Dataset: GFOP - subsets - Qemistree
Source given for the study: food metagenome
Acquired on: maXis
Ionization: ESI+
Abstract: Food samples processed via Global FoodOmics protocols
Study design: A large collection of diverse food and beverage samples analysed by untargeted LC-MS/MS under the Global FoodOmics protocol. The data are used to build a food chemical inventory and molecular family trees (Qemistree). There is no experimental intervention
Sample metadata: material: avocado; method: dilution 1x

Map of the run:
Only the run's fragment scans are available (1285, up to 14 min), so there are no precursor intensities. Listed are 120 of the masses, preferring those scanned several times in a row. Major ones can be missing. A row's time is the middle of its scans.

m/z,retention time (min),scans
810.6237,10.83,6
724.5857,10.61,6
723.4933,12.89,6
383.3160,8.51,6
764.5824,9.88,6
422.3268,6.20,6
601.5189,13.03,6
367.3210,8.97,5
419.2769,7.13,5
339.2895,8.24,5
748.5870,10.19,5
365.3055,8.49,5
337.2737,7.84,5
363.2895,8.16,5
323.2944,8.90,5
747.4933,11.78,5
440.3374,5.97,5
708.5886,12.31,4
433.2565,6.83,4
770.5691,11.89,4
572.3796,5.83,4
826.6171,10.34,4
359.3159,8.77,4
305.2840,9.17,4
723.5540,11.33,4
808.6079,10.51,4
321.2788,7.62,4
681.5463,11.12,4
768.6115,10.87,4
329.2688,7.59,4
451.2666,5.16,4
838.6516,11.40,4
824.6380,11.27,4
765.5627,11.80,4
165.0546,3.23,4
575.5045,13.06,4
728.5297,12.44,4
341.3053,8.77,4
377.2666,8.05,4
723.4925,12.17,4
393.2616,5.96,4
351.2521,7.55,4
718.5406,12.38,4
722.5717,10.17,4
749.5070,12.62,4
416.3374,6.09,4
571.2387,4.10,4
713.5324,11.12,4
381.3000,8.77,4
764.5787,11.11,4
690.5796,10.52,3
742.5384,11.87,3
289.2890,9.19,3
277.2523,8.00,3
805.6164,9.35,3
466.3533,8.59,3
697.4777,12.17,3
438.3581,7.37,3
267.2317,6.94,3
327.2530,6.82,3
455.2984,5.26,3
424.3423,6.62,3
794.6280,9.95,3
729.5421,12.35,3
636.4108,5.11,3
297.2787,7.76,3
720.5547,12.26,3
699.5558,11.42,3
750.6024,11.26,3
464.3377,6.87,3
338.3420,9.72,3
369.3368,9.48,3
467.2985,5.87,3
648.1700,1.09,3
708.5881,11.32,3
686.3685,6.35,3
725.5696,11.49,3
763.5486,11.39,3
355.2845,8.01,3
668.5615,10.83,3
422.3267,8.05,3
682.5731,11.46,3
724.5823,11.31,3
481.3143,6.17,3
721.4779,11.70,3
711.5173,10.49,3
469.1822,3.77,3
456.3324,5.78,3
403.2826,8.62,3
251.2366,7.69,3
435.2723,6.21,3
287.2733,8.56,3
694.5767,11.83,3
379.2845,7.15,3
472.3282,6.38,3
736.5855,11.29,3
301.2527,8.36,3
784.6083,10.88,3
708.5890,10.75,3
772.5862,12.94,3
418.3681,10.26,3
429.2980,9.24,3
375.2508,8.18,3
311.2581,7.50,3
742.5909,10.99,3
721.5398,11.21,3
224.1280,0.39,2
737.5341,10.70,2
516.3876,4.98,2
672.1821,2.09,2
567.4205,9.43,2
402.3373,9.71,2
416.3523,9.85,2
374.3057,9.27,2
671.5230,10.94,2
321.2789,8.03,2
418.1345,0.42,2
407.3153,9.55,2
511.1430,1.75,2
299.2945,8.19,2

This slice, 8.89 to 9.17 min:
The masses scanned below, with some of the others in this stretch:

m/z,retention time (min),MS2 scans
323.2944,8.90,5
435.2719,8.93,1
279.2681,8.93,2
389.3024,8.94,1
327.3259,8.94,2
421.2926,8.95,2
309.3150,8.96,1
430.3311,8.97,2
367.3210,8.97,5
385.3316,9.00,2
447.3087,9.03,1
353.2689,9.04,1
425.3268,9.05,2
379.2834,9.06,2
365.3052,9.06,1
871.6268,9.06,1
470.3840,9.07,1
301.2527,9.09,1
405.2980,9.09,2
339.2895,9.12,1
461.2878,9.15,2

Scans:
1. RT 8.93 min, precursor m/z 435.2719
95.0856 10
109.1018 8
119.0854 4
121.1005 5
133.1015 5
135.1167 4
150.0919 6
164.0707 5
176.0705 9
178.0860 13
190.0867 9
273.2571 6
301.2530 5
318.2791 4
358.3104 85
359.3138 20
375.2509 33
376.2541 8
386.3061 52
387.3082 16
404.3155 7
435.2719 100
Mass differences fit C2H4O2 to 375.2509. By mass alone: 150.0919 C9H12NO+, 133.1015 C10H13+, 109.1018 C8H13+, 95.0856 C7H11+.

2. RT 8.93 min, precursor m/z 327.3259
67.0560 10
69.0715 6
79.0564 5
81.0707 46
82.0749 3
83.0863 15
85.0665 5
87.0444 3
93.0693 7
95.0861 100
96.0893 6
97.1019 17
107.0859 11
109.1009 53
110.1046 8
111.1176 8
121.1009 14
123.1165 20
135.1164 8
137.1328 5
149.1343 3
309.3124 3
Ion C21H43O2+, likely [M+H]+ of C21H42O2; structure open. Confidence 0.83.
Peaks: 137.1328 C10H17+; 123.1165 C9H15+; 111.1176 C8H15+; 109.1009 C8H13+; 107.0859 C8H11+; 97.1019 C7H13+; 95.0861 C7H11+; 93.0693 C7H9+; 83.0863 C6H11+; 81.0707 C6H9+
Chance of each structure for C21H42O2 [M+H]+: henicos-12-ene-1,2-diol, CCCCCCCCC=CCCCCCCCCCC(O)CO: 0.07; 10-hydroxyhenicosan-2-one, CCCCCCCCCCCC(O)CCCCCCCC(C)=O: 0.03; something else: 0.90

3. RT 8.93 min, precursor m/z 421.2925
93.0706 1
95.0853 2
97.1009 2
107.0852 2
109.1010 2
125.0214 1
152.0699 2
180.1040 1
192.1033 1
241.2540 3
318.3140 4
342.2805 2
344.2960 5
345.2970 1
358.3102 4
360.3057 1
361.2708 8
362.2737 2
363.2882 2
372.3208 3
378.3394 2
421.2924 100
Tentative composition C23H42NaO5+.

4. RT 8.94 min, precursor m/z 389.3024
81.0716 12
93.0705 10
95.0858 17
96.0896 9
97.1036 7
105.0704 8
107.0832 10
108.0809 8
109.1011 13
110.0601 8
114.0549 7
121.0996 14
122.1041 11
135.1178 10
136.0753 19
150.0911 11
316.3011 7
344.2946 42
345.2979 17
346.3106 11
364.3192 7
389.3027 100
The ion is C23H42NaO3+. This ion alone may not settle the call.

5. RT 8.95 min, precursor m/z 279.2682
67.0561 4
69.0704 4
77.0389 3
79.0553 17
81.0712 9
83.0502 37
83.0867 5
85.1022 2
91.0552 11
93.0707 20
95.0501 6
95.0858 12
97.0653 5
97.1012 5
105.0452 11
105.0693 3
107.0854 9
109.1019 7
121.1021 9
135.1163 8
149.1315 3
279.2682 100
The ion is C19H35O+. Confidence 1.00.
Peaks: 279.2682 C19H35O+ (precursor); 109.1019 C8H13+; 107.0854 C8H11+; 105.0693 C8H9+; 97.1012 C7H13+; 97.0653 C6H9O+; 95.0858 C7H11+; 95.0501 C6H7O+; 93.0707 C7H9+; 91.0552 C7H7+; 85.1022 C6H13+; 83.0502 C5H7O+; 79.0553 C6H7+; 77.0389 C6H5+; 69.0704 C5H9+

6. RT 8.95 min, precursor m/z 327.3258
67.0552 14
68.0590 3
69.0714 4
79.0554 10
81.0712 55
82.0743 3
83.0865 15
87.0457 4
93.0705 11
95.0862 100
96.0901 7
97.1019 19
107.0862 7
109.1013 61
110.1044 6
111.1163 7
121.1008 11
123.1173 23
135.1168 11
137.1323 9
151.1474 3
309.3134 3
Ion C21H43O2+, likely [M+H]+ of C21H42O2; structure open. Confidence 0.93.
Peaks: 137.1323 C10H17+; 123.1173 C9H15+; 111.1163 C8H15+; 109.1013 C8H13+; 107.0862 C8H11+; 97.1019 C7H13+; 95.0862 C7H11+; 93.0705 C7H9+; 83.0865 C6H11+; 67.0552 C5H7+

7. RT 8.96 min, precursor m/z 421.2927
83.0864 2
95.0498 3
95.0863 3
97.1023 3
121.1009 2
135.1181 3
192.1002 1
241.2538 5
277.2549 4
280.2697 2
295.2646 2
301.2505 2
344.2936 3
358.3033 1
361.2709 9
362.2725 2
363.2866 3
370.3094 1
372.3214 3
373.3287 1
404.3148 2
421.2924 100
Tentative composition C23H42NaO5+. Confidence 0.62.
Peaks: 421.2924 C23H42NaO5+ (precursor); 363.2866 C21H40NaO3+ loss of C2H2O2; 361.2709 C21H38NaO3+ loss of C2H4O2; 301.2505 C19H34NaO+; 295.2646 C19H35O2+; 241.2538 C16H33O+; 97.1023 C7H13+; 95.0863 C7H11+; 95.0498 C6H7O+; 83.0864 C6H11+

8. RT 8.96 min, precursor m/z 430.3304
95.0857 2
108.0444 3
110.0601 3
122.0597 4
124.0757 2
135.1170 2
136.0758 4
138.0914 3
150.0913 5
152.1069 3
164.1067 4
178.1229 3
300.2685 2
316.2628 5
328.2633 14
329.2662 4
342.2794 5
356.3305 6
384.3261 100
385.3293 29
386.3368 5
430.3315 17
Ion C27H44NO3+, likely [M+H]+ of C27H43NO3; structure open. Confidence 0.97.
Peaks: 430.3315 C27H44NO3+ (precursor); 384.3261 C26H42NO+ loss of CH2O2; 356.3305 C25H42N+ loss of C2H2O3; 342.2794 C23H36NO+ loss of C4H8O2; 328.2633 C22H34NO+; 316.2628 C21H34NO+; 150.0913 C9H12NO+; 136.0758 C8H10NO+

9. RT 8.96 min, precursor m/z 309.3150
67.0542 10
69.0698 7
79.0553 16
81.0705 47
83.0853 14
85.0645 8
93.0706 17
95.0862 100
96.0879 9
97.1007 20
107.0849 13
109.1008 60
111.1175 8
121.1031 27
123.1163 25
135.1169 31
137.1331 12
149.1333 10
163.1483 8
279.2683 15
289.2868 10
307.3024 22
Elutes with scan 2, and together they fit one molecule, C21H42O2, as [M+H]+ there and [M+H-H2O]+ here. That would make the ion C21H41O+.
Peaks: 279.2683 C19H35O+ loss of C2H6; 163.1483 C12H19+; 149.1333 C11H17+; 137.1331 C10H17+; 123.1163 C9H15+; 111.1175 C8H15+; 109.1008 C8H13+; 107.0849 C8H11+; 97.1007 C7H13+; 95.0862 C7H11+; 93.0706 C7H9+; 85.0645 C5H9O+; 83.0853 C6H11+; 81.0705 C6H9+; 79.0553 C6H7+; 69.0698 C5H9+; 67.0542 C5H7+
Chance of each structure for C21H40O [M+H]+: henicos-6-en-2-one, CCCCCCCCCCCCCCC=CCCCC(C)=O: 0.17; henicos-6-en-11-one, CCCCCC=CCCCC(=O)CCCCCCCCCC: 0.04; something else: 0.79

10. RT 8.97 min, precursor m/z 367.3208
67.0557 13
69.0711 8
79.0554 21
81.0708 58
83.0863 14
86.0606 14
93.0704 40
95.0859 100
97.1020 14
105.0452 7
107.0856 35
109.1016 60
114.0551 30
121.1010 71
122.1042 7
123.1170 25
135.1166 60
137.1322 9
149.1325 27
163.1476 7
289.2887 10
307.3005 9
The ion is C23H43O3+. Confidence 0.99.
Peaks: 307.3005 C21H39O+ loss of C2H4O2; 289.2887 C21H37+ loss of C2H6O3; 163.1476 C12H19+; 149.1325 C11H17+; 137.1322 C10H17+; 123.1170 C9H15+; 109.1016 C8H13+; 107.0856 C8H11+; 97.1020 C7H13+; 95.0859 C7H11+; 93.0704 C7H9+; 83.0863 C6H11+; 81.0708 C6H9+

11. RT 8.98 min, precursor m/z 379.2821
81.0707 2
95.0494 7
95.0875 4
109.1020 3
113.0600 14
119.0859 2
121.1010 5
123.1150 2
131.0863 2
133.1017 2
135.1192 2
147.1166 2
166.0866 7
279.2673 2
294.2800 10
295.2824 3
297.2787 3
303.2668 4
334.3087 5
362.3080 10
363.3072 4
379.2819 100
By mass alone: 147.1166 C11H15+, 133.1017 C10H13+, 131.0863 C10H11+, 119.0859 C9H11+, 113.0600 C6H9O2+, 95.0494 C6H7O+.

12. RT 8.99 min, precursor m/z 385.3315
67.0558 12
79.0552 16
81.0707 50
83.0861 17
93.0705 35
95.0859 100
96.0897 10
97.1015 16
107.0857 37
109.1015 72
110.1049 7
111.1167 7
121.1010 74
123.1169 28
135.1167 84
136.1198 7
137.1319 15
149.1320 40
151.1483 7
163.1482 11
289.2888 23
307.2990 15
The ion is C23H45O4+. Confidence 0.99.
Peaks: 307.2990 C21H39O+ loss of C2H6O3; 289.2888 C21H37+; 163.1482 C12H19+; 151.1483 C11H19+; 149.1320 C11H17+; 137.1319 C10H17+; 123.1169 C9H15+; 111.1167 C8H15+; 109.1015 C8H13+; 107.0857 C8H11+; 97.1015 C7H13+; 95.0859 C7H11+; 93.0705 C7H9+; 83.0861 C6H11+; 81.0707 C6H9+; 79.0552 C6H7+

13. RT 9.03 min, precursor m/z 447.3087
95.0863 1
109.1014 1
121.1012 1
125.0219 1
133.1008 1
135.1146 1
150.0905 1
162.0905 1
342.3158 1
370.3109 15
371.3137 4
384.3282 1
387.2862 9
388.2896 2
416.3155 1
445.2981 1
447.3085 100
The ion is C25H44NaO5+. A better scan would help confirm this.

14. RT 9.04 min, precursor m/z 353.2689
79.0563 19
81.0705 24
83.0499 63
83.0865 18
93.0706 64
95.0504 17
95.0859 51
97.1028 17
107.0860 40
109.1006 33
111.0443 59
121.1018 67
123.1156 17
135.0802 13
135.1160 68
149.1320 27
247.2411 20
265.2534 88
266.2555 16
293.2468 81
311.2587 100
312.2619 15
Ion C21H37O4+, likely [M+H]+ of C21H36O4; structure open. Confidence 0.71.
Peaks: 311.2587 C19H35O3+ loss of C2H2O; 293.2468 C19H33O2+ loss of C2H4O2; 265.2534 C18H33O+ loss of C3H4O3; 149.1320 C11H17+; 135.0802 C9H11O+; 111.0443 C6H7O2+; 109.1006 C8H13+; 107.0860 C8H11+; 95.0859 C7H11+; 93.0706 C7H9+; 83.0865 C6H11+; 83.0499 C5H7O+; 81.0705 C6H9+

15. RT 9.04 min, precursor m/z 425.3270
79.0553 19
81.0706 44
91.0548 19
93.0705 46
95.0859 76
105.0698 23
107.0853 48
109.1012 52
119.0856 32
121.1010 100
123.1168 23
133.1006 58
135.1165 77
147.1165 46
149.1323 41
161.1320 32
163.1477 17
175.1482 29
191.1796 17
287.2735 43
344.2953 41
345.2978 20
Ion C25H45O5+, likely [M+H]+ of C25H44O5; structure open. Confidence 0.76.
Peaks: 287.2735 C21H35+; 191.1796 C14H23+; 175.1482 C13H19+; 163.1477 C12H19+; 161.1320 C12H17+; 149.1323 C11H17+; 147.1165 C11H15+; 133.1006 C10H13+; 123.1168 C9H15+; 119.0856 C9H11+; 109.1012 C8H13+; 107.0853 C8H11+; 105.0698 C8H9+; 95.0859 C7H11+; 93.0705 C7H9+; 91.0548 C7H7+; 81.0706 C6H9+; 79.0553 C6H7+

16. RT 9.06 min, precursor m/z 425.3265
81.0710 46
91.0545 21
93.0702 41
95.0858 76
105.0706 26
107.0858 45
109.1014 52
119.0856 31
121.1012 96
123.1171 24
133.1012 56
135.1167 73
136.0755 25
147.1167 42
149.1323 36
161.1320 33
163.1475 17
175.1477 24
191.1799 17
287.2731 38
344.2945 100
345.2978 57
Ion C25H45O5+, likely [M+H]+ of C25H44O5; structure open. Confidence 0.76.
Peaks: 287.2731 C21H35+; 191.1799 C14H23+; 175.1477 C13H19+; 163.1475 C12H19+; 161.1320 C12H17+; 149.1323 C11H17+; 147.1167 C11H15+; 133.1012 C10H13+; 123.1171 C9H15+; 119.0856 C9H11+; 109.1014 C8H13+; 107.0858 C8H11+; 105.0706 C8H9+; 95.0858 C7H11+; 93.0702 C7H9+; 91.0545 C7H7+

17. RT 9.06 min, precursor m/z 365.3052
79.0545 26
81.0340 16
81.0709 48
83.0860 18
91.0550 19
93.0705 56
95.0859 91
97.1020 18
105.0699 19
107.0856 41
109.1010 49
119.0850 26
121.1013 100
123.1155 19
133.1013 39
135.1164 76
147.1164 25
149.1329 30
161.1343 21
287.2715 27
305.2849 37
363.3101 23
The ion is C23H41O3+. Confidence 1.00.
Peaks: 305.2849 C21H37O+ loss of C2H4O2; 149.1329 C11H17+; 147.1164 C11H15+; 133.1013 C10H13+; 119.0850 C9H11+; 109.1010 C8H13+; 107.0856 C8H11+; 105.0699 C8H9+; 97.1020 C7H13+; 95.0859 C7H11+; 93.0705 C7H9+; 91.0550 C7H7+; 83.0860 C6H11+; 81.0709 C6H9+; 81.0340 C5H5O+; 79.0545 C6H7+

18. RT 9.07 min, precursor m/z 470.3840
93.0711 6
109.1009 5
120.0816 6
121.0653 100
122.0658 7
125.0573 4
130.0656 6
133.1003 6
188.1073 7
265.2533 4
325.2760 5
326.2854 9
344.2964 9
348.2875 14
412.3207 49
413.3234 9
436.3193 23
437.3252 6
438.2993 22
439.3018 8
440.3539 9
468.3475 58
By mass alone: 130.0656 C9H8N+, 121.0653 C8H9O+.

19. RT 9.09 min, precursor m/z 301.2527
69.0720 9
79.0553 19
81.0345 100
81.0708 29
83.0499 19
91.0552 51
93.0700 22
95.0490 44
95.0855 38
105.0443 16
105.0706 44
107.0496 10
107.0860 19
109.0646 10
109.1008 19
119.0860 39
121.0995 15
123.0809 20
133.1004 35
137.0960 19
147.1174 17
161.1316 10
The ion is C21H33O+. Confidence 0.99.
Peaks: 147.1174 C11H15+; 137.0960 C9H13O+; 133.1004 C10H13+; 123.0809 C8H11O+; 119.0860 C9H11+; 109.1008 C8H13+; 109.0646 C7H9O+; 107.0860 C8H11+; 107.0496 C7H7O+; 105.0706 C8H9+; 95.0855 C7H11+; 95.0490 C6H7O+; 93.0700 C7H9+; 91.0552 C7H7+; 83.0499 C5H7O+; 81.0708 C6H9+; 81.0345 C5H5O+; 79.0553 C6H7+
Chance of each structure: 2-[(1E,8Z,11Z)-heptadeca-1,8,11-trienyl]furan, CCCCCC=CCC=CCCCCCC=Cc1ccco1 as [M+H]+: 0.26; 1,4-Epoxy-16-hydroxyheneicos-1,3,12,14-tetraene, CCCCCC(O)C=CC=CCCCCCCCc1ccco1 as [M+H-H2O]+: 0.09; something else: 0.65

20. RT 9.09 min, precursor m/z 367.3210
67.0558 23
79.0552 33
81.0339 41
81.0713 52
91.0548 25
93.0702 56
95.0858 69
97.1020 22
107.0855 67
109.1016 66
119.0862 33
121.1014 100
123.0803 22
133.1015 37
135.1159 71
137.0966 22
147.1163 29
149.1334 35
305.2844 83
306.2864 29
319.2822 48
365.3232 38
The ion is C23H43O3+. Confidence 0.99.
Peaks: 305.2844 C21H37O+ loss of C2H6O2; 149.1334 C11H17+; 147.1163 C11H15+; 137.0966 C9H13O+; 133.1015 C10H13+; 123.0803 C8H11O+; 119.0862 C9H11+; 109.1016 C8H13+; 107.0855 C8H11+; 97.1020 C7H13+; 95.0858 C7H11+; 93.0702 C7H9+; 91.0548 C7H7+; 81.0339 C5H5O+; 79.0552 C6H7+

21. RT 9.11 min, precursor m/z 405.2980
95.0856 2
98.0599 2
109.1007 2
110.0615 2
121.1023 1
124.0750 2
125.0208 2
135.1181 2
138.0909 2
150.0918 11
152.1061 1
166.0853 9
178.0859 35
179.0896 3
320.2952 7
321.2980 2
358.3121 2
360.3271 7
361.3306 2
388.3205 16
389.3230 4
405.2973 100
By mass alone: 150.0918 C9H12NO+, 95.0856 C7H11+.

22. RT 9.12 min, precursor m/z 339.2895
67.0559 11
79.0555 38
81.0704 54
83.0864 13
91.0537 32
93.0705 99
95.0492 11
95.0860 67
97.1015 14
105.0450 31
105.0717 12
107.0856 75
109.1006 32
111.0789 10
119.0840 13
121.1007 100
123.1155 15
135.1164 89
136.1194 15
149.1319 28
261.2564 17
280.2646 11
The ion is C21H39O3+. Confidence 1.00.
Peaks: 149.1319 C11H17+; 109.1006 C8H13+; 107.0856 C8H11+; 97.1015 C7H13+; 95.0860 C7H11+; 95.0492 C6H7O+; 93.0705 C7H9+; 91.0537 C7H7+; 83.0864 C6H11+; 81.0704 C6H9+

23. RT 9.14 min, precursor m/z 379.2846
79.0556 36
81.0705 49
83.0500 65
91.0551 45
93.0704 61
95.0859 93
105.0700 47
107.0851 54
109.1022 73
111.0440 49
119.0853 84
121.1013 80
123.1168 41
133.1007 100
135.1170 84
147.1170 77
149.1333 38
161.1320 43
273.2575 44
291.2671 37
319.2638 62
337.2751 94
Mass differences fit C2H2O to 337.2751, C2H4O2 to 319.2638. Tentative formulas, best first: C23H39O4+ 0.81. Under C23H39O4+: assigned product ions: 337.2751 C21H37O3+, 319.2638 C21H35O2+, 273.2575 C20H33+, 161.1320 C12H17+, 149.1333 C11H17+, 147.1170 C11H15+, 133.1007 C10H13+, 123.1168 C9H15+, 119.0853 C9H11+, 111.0440 C6H7O2+, 109.1022 C8H13+, 107.0851 C8H11+, 105.0700 C8H9+, 95.0859 C7H11+, 93.0704 C7H9+, 91.0551 C7H7+, 83.0500 C5H7O+, 81.0705 C6H9+.

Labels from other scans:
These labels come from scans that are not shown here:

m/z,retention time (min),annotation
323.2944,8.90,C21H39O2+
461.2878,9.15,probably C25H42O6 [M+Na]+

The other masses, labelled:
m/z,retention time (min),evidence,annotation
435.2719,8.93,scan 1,unknown
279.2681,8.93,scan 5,C19H35O+
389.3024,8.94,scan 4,probably C23H42NaO3+
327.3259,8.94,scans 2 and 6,probably C21H42O2 [M+H]+
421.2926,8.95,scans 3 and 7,tentatively C23H42NaO5+
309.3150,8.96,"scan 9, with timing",probably [M+H-H2O]+ of the molecule that gives 327.3259 (C21H42O2)
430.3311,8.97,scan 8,probably C27H43NO3 [M+H]+
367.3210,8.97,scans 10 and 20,C23H43O3+
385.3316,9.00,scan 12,C23H45O4+
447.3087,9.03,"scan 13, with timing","probably [M+Na]+ of the molecule that gives 425.3268 (C25H44O5), in a PEG-type series, so probably a contaminant"
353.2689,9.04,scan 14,probably C21H36O4 [M+H]+
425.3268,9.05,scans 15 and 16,"probably C25H44O5 [M+H]+, in a PEG-type series, so probably a contaminant"
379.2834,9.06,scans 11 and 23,unknown
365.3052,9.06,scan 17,"C23H41O3+, in a PEG-type series, so probably a contaminant"
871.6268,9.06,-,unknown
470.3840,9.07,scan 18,unknown
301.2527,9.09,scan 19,C21H33O+
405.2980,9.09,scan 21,unknown
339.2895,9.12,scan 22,C21H39O3+

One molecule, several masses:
- At 8.94 min, 2 masses probably come from one molecule, C21H42O2: 327.3259 [M+H]+ and 309.3150 [M+H-H2O]+.
- At 9.05 min, 2 masses probably come from one molecule, C25H44O5, in a PEG-type series, so probably a contaminant: 425.3268 [M+H]+ and 447.3087 [M+Na]+.